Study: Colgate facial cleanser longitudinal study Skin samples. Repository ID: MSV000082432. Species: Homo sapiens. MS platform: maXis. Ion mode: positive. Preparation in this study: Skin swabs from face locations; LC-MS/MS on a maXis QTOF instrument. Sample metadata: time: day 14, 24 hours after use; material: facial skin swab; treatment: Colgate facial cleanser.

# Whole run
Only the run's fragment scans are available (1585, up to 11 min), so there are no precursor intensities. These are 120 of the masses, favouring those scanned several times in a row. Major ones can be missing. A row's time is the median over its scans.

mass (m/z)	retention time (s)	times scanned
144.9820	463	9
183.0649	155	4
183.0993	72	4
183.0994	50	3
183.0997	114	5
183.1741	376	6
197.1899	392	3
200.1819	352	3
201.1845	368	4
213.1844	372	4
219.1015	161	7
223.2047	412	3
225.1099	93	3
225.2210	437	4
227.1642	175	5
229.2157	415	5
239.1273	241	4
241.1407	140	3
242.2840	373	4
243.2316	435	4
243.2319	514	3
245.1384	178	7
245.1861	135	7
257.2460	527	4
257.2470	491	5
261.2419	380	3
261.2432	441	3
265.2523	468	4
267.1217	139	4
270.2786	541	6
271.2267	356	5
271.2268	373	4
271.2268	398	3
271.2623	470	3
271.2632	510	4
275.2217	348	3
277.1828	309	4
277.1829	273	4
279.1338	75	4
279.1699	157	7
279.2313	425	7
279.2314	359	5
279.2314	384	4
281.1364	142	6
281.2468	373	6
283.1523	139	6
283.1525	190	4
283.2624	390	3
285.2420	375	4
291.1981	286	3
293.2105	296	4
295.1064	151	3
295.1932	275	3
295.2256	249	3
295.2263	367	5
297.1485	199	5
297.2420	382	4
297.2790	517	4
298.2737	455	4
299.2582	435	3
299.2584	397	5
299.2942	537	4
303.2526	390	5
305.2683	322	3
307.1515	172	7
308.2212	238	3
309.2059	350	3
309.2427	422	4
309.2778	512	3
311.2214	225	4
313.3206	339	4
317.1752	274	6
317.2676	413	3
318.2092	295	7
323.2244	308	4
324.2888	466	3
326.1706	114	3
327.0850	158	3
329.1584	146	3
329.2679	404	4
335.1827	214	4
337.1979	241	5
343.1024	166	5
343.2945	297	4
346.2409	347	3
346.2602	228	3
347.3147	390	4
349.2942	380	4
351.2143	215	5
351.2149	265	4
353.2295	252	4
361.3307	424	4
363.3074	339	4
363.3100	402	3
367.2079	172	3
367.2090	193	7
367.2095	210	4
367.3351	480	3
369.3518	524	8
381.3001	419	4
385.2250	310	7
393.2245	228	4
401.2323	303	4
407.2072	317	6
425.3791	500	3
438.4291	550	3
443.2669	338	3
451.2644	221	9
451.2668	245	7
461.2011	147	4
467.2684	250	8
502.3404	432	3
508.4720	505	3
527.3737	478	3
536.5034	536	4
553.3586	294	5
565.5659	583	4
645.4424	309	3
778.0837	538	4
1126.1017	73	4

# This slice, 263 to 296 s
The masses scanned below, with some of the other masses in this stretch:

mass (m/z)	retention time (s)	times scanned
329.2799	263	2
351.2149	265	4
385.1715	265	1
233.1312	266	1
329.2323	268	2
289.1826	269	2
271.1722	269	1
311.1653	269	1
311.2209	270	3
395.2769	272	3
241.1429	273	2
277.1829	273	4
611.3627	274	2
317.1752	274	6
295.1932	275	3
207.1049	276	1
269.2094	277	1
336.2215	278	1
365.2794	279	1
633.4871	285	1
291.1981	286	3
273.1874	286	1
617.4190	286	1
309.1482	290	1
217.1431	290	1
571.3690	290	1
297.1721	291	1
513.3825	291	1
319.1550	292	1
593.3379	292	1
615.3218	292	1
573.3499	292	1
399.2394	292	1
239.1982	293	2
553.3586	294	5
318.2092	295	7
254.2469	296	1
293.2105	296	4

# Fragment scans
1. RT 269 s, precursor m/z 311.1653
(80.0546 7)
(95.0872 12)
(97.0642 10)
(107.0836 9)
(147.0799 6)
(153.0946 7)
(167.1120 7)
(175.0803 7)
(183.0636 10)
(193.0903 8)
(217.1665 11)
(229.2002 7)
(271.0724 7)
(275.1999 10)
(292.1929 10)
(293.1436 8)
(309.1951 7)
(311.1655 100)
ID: Best ion formula, uncertain: C15H28NaO3S+. Another ion of the same compound would help confirm this.

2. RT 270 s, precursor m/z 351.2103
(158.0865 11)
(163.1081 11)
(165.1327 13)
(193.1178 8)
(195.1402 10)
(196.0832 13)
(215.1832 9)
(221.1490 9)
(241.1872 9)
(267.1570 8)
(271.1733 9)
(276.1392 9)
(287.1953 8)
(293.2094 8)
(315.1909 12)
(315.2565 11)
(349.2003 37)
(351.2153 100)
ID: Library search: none. No confident formula. Mass differences fit 2 H2O to 315.1909, CH2O2 + H2O to 287.1953.

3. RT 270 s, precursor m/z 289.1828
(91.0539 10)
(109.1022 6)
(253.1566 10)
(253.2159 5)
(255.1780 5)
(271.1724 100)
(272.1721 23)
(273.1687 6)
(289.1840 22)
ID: Ion C15H29O3S+, likely [M+H]+ of C15H28O3S; structure open. A better scan would help confirm this. Confidence 0.74.
Fragment ions: 91.0539 = C7H7+; 109.1022 = C8H13+; 271.1724 = C15H27O2S+ (loss of H2O); 289.1840 = C15H29O3S+ precursor

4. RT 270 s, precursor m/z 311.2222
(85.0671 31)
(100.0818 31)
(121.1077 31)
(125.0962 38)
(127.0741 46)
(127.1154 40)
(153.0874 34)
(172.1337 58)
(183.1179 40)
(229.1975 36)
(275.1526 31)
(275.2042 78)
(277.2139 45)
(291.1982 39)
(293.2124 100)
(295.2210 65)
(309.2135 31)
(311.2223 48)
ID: Best ion formula, uncertain: C18H31O4+. Some main peaks are unassigned, so the spectrum may be mixed.

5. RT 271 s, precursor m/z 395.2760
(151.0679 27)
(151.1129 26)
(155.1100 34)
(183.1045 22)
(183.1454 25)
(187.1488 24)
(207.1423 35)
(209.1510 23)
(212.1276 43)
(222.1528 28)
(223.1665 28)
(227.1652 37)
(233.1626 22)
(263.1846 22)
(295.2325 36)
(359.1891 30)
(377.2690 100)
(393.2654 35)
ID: Best ion formula, uncertain: C23H39O5+. A better scan would help confirm this. Some main peaks are unassigned, so the spectrum may be mixed.

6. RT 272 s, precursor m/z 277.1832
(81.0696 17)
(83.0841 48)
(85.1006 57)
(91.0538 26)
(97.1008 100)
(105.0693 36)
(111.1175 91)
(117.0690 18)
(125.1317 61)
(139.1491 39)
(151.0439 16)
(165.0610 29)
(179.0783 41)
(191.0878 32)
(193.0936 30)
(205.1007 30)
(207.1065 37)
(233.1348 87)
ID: The ion is C14H29O3S+. Confidence 0.97.
Fragment ions: 81.0696 = C6H9+; 83.0841 = C6H11+; 85.1006 = C6H13+; 91.0538 = C7H7+; 97.1008 = C7H13+; 105.0693 = C8H9+; 111.1175 = C8H15+; 117.0690 = C9H9+; 125.1317 = C9H17+; 139.1491 = C10H19+

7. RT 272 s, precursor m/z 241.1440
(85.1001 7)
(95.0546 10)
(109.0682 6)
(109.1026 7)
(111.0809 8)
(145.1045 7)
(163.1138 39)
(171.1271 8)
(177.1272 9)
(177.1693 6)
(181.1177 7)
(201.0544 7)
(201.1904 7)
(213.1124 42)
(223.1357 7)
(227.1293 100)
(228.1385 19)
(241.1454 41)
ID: Best ion formula, uncertain: C13H21O4+. A better scan would help confirm this. Confidence 0.69.
Ranked candidates for C13H20O4 [M+H]+: 0.05 C=C(CO)C1(CO)C2CCC1C(OC(C)=O)C2; 0.03 methyl 2-hydroxy-4-oxo-6-pentylcyclohex-2-ene-1-carboxylate, CCCCCC1CC(=O)C=C(O)C1C(=O)OC; 0.03 COC(=O)C1=C(O)C2(C)C(O)CCC2(C)CC1; 0.89 not listed
Fragment ions: 85.1001 = C6H13+; 111.0809 = C7H11O+; 177.1272 = C12H17O+ (loss of CH2O2 + H2O); 213.1124 = C11H17O4+ (loss of C2H4); 227.1293 = C12H19O4+ (loss of CH2); 241.1454 = C13H21O4+ precursor

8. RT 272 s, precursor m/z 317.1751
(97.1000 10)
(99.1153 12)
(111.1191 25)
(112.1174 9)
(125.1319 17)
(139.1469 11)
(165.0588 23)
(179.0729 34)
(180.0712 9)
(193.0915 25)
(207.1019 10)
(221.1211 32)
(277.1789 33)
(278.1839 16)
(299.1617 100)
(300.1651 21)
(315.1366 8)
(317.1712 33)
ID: Best ion formula, uncertain: C14H30NaO4S+. Another ion of the same compound would help confirm this.

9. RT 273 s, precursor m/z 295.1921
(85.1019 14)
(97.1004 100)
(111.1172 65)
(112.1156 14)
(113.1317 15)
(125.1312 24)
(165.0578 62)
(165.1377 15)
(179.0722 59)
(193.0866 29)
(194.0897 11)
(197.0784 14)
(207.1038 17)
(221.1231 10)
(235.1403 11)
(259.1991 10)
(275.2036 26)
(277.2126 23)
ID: Best ion formula, uncertain: C14H31O4S+. A better scan would help confirm this. Confidence 0.85.
Ranked candidates for C14H30O4S [M+H]+: 0.17 sodium-tetradecyl-sulfate, CCCCC(CC)CCC(CC(C)C)OS(=O)(=O)O; 0.04 5-hydroxytetradecane-7-sulfonic acid, CCCCCCCC(CC(O)CCCC)S(=O)(=O)O; 0.04 7-hydroxytetradecane-5-sulfonic acid, CCCCCCCC(O)CC(CCCC)S(=O)(=O)O; 0.04 8-hydroxytetradecane-3-sulfonic acid, CCCCCCC(O)CCCCC(CC)S(=O)(=O)O; 0.03 7-hydroxytetradecane-2-sulfonic acid, CCCCCCCC(O)CCCCC(C)S(=O)(=O)O; 0.68 not listed
Fragment ions: 85.1019 = C6H13+; 97.1004 = C7H13+; 111.1172 = C8H15+; 113.1317 = C8H17+; 125.1312 = C9H17+; 165.0578 = C6H13O3S+; 179.0722 = C7H15O3S+; 207.1038 = C9H19O3S+ (loss of C5H12O)

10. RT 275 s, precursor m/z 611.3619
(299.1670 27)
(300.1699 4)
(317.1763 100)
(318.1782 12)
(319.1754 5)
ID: Best ion formula, uncertain: C28H60NaO8S2+. Confidence 0.67.

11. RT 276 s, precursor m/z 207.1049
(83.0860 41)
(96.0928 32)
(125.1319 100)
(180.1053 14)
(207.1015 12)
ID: Best ion formula, uncertain: C9H19O3S+. Confidence 0.51.
Fragment ions: 83.0860 = C6H11+; 125.1319 = C9H17+ (loss of H2O3S)

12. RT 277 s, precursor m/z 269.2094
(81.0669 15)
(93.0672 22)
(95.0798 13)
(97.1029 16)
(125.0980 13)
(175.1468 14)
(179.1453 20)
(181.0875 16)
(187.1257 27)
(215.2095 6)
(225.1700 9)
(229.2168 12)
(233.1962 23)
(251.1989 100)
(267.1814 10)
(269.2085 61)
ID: Best ion formula, uncertain: C16H29O3+. A better scan would help confirm this.

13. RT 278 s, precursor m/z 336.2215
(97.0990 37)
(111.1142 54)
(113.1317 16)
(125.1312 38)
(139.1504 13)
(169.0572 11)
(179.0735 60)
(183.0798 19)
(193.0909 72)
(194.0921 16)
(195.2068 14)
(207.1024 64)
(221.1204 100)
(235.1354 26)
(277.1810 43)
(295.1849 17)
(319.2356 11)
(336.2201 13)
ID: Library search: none. No confident formula. Small ions: 125.1312 C9H17+, 113.1317 C8H17+.

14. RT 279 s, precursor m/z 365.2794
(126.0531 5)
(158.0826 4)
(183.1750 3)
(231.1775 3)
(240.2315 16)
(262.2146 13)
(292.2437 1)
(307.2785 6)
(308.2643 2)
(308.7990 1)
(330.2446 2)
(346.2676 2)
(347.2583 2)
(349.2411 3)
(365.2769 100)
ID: [M+Na]+ of C19H38N2O3; a weak lead is Lauramidopropyl betaine, CCCCCCCCCCCC(=O)NCCC[N+](C)(C)CC(=O)[O-] or something close to it. A better scan would help confirm this. Confidence 0.56.
Fragment ions: 126.0531 = C4H9NNaO2+; 183.1750 = C12H23O+; 240.2315 = C15H30NO+; 365.2769 = C19H38N2NaO3+ precursor

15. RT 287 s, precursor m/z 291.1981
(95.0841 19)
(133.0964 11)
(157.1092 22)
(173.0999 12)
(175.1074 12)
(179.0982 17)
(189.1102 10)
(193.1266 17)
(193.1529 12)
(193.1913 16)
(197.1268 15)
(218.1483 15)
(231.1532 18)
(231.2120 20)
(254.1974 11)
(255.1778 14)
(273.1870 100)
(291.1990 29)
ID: Ion C15H31O3S+, likely [M+H]+ of C15H30O3S; structure open. A better scan would help confirm this. Confidence 0.72.
Fragment ions: 95.0841 = C7H11+; 173.0999 = C9H17OS+; 193.1266 = C9H21O2S+ (loss of C6H10O); 255.1778 = C15H27OS+ (loss of 2 H2O); 273.1870 = C15H29O2S+ (loss of H2O); 291.1990 = C15H31O3S+ precursor

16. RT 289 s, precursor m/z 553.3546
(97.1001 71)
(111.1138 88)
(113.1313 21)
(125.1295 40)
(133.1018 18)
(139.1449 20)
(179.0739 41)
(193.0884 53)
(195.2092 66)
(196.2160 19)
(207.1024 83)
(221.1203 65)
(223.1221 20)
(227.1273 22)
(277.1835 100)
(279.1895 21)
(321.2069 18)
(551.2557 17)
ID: The ion at 277.1835 would be the monomer if this is a proton-bound dimer. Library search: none. No confident formula. Small ions: 133.1018 C10H13+, 113.1313 C8H17+, 97.1001 C7H13+.

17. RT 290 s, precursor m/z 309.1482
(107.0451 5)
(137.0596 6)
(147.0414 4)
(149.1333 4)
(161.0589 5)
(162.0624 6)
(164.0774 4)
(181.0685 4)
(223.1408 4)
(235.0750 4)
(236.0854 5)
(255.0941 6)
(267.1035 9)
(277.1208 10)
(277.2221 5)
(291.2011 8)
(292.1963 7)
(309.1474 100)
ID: Best ion formula, uncertain: C20H21O3+.

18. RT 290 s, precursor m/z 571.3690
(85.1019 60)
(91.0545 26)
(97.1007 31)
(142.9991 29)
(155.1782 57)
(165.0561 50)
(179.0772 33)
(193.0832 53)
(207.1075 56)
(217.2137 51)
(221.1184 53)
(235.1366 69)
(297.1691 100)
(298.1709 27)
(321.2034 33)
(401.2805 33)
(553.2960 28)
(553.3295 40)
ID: Best ion formula, uncertain: C28H59O7S2+. Another ion of the same compound would help confirm this.

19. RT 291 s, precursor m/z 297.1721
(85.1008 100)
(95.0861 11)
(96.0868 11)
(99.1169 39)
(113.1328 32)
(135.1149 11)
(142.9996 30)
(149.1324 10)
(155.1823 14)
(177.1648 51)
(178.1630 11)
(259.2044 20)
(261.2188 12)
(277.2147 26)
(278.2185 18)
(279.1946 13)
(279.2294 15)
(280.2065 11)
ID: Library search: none. Tentative formulas, best first: C16H26ClN2O+, score 0.27. Small ions: 149.1324 C11H17+, 113.1328 C8H17+, 99.1169 C7H15+, 95.0861 C7H11+, 85.1008 C6H13+.

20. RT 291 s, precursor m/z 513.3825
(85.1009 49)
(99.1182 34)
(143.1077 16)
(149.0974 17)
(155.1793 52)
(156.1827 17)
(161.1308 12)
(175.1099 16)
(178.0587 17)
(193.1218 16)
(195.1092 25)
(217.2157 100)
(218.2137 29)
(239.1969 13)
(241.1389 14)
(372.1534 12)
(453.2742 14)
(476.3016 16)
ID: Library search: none. No confident formula. Small ions: 155.1793 C11H23+, 143.1077 C8H15O2+, 85.1009 C6H13+.

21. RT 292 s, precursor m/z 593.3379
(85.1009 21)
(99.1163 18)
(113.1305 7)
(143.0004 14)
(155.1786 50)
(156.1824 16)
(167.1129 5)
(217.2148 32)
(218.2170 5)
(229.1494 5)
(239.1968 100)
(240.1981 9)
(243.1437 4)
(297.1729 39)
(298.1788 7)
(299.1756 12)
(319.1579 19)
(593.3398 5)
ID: Best ion formula, uncertain: C26H57O10S2+. Another ion of the same compound would help confirm this. Confidence 0.77.
Fragment ions: 85.1009 = C6H13+; 99.1163 = C7H15+; 143.0004 = C2H7O5S+; 155.1786 = C11H23+; 217.2148 = C13H29O2+; 297.1729 = C13H29O5S+; 319.1579 = C15H27O5S+; 593.3398 = C26H57O10S2+ precursor

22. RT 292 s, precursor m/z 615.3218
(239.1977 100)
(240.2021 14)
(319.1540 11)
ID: Best ion formula, uncertain: C26H56NaO10S2+. Confidence 0.79. Likely class: Organic sulfuric acids and derivatives.
Ranked candidates for C13H28O5S [2M+Na]+: 0.08 13-hydroxytridecyl hydrogen sulfate, O=S(=O)(O)OCCCCCCCCCCCCCO; 0.03 CCCCCCCCCCOCCCOS(=O)(=O)O (in silico); 0.89 not listed
Fragment ions: 239.1977 = C13H28NaO2+

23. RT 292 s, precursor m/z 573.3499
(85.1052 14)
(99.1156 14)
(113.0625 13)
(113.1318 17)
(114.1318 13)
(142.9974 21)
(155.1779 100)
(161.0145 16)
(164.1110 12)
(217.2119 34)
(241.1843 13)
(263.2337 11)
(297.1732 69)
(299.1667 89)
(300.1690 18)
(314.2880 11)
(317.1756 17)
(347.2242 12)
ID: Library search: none. No confident formula. Small ions: 155.1779 C11H23+, 142.9974 C5H3O5+, 113.1318 C8H17+, 99.1156 C7H15+.

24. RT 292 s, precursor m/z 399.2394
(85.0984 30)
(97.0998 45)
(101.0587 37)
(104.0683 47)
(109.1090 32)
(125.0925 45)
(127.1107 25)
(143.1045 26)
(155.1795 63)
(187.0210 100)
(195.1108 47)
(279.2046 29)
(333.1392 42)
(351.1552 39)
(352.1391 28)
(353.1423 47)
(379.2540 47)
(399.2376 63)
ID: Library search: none. No confident formula. Small ions: 155.1795 C11H23+, 97.0998 C7H13+.

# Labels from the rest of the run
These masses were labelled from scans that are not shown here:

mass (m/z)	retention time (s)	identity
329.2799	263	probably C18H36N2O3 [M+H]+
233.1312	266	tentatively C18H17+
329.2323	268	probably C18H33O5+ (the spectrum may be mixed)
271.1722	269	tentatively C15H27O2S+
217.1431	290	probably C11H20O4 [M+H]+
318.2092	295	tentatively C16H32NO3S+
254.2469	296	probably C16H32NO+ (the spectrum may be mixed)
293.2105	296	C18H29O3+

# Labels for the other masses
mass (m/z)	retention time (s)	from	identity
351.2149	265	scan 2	unassigned
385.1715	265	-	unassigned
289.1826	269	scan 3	probably C15H28O3S [M+H]+
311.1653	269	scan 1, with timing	probably [M+Na]+ of the molecule that gives 289.1826 (C15H28O3S)
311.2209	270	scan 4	tentatively C18H31O4+ (the spectrum may be mixed)
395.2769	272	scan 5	tentatively C23H39O5+ (the spectrum may be mixed)
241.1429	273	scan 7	tentatively C13H21O4+
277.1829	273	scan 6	C14H29O3S+
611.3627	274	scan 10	tentatively C28H60NaO8S2+
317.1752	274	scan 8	tentatively C14H30NaO4S+
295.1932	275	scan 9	tentatively C14H31O4S+
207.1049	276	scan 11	tentatively C9H19O3S+
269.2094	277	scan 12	tentatively C16H29O3+
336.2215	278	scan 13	unassigned
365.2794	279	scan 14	tentatively Lauramidopropyl betaine or an isomer, C19H38N2O3 [M+Na]+, usually a lab contaminant
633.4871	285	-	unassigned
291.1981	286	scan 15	probably C15H30O3S [M+H]+
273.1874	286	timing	probably [M+H-H2O]+ of the molecule that gives 291.1981 (C15H30O3S)
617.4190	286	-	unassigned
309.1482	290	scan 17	tentatively C20H21O3+
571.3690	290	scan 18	tentatively C28H59O7S2+
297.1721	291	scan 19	unassigned
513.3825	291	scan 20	unassigned
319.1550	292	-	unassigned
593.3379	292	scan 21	tentatively C26H57O10S2+
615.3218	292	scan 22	tentatively C26H56NaO10S2+
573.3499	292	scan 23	unassigned
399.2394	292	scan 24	unassigned
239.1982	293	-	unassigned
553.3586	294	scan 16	unassigned

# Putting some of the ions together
- At 269 s, 2 masses probably come from one molecule, C15H28O3S: 289.1826 [M+H]+ and 311.1653 [M+Na]+.
- At 286 s, 2 masses probably come from one molecule, C15H30O3S: 291.1981 [M+H]+ and 273.1874 [M+H-H2O]+.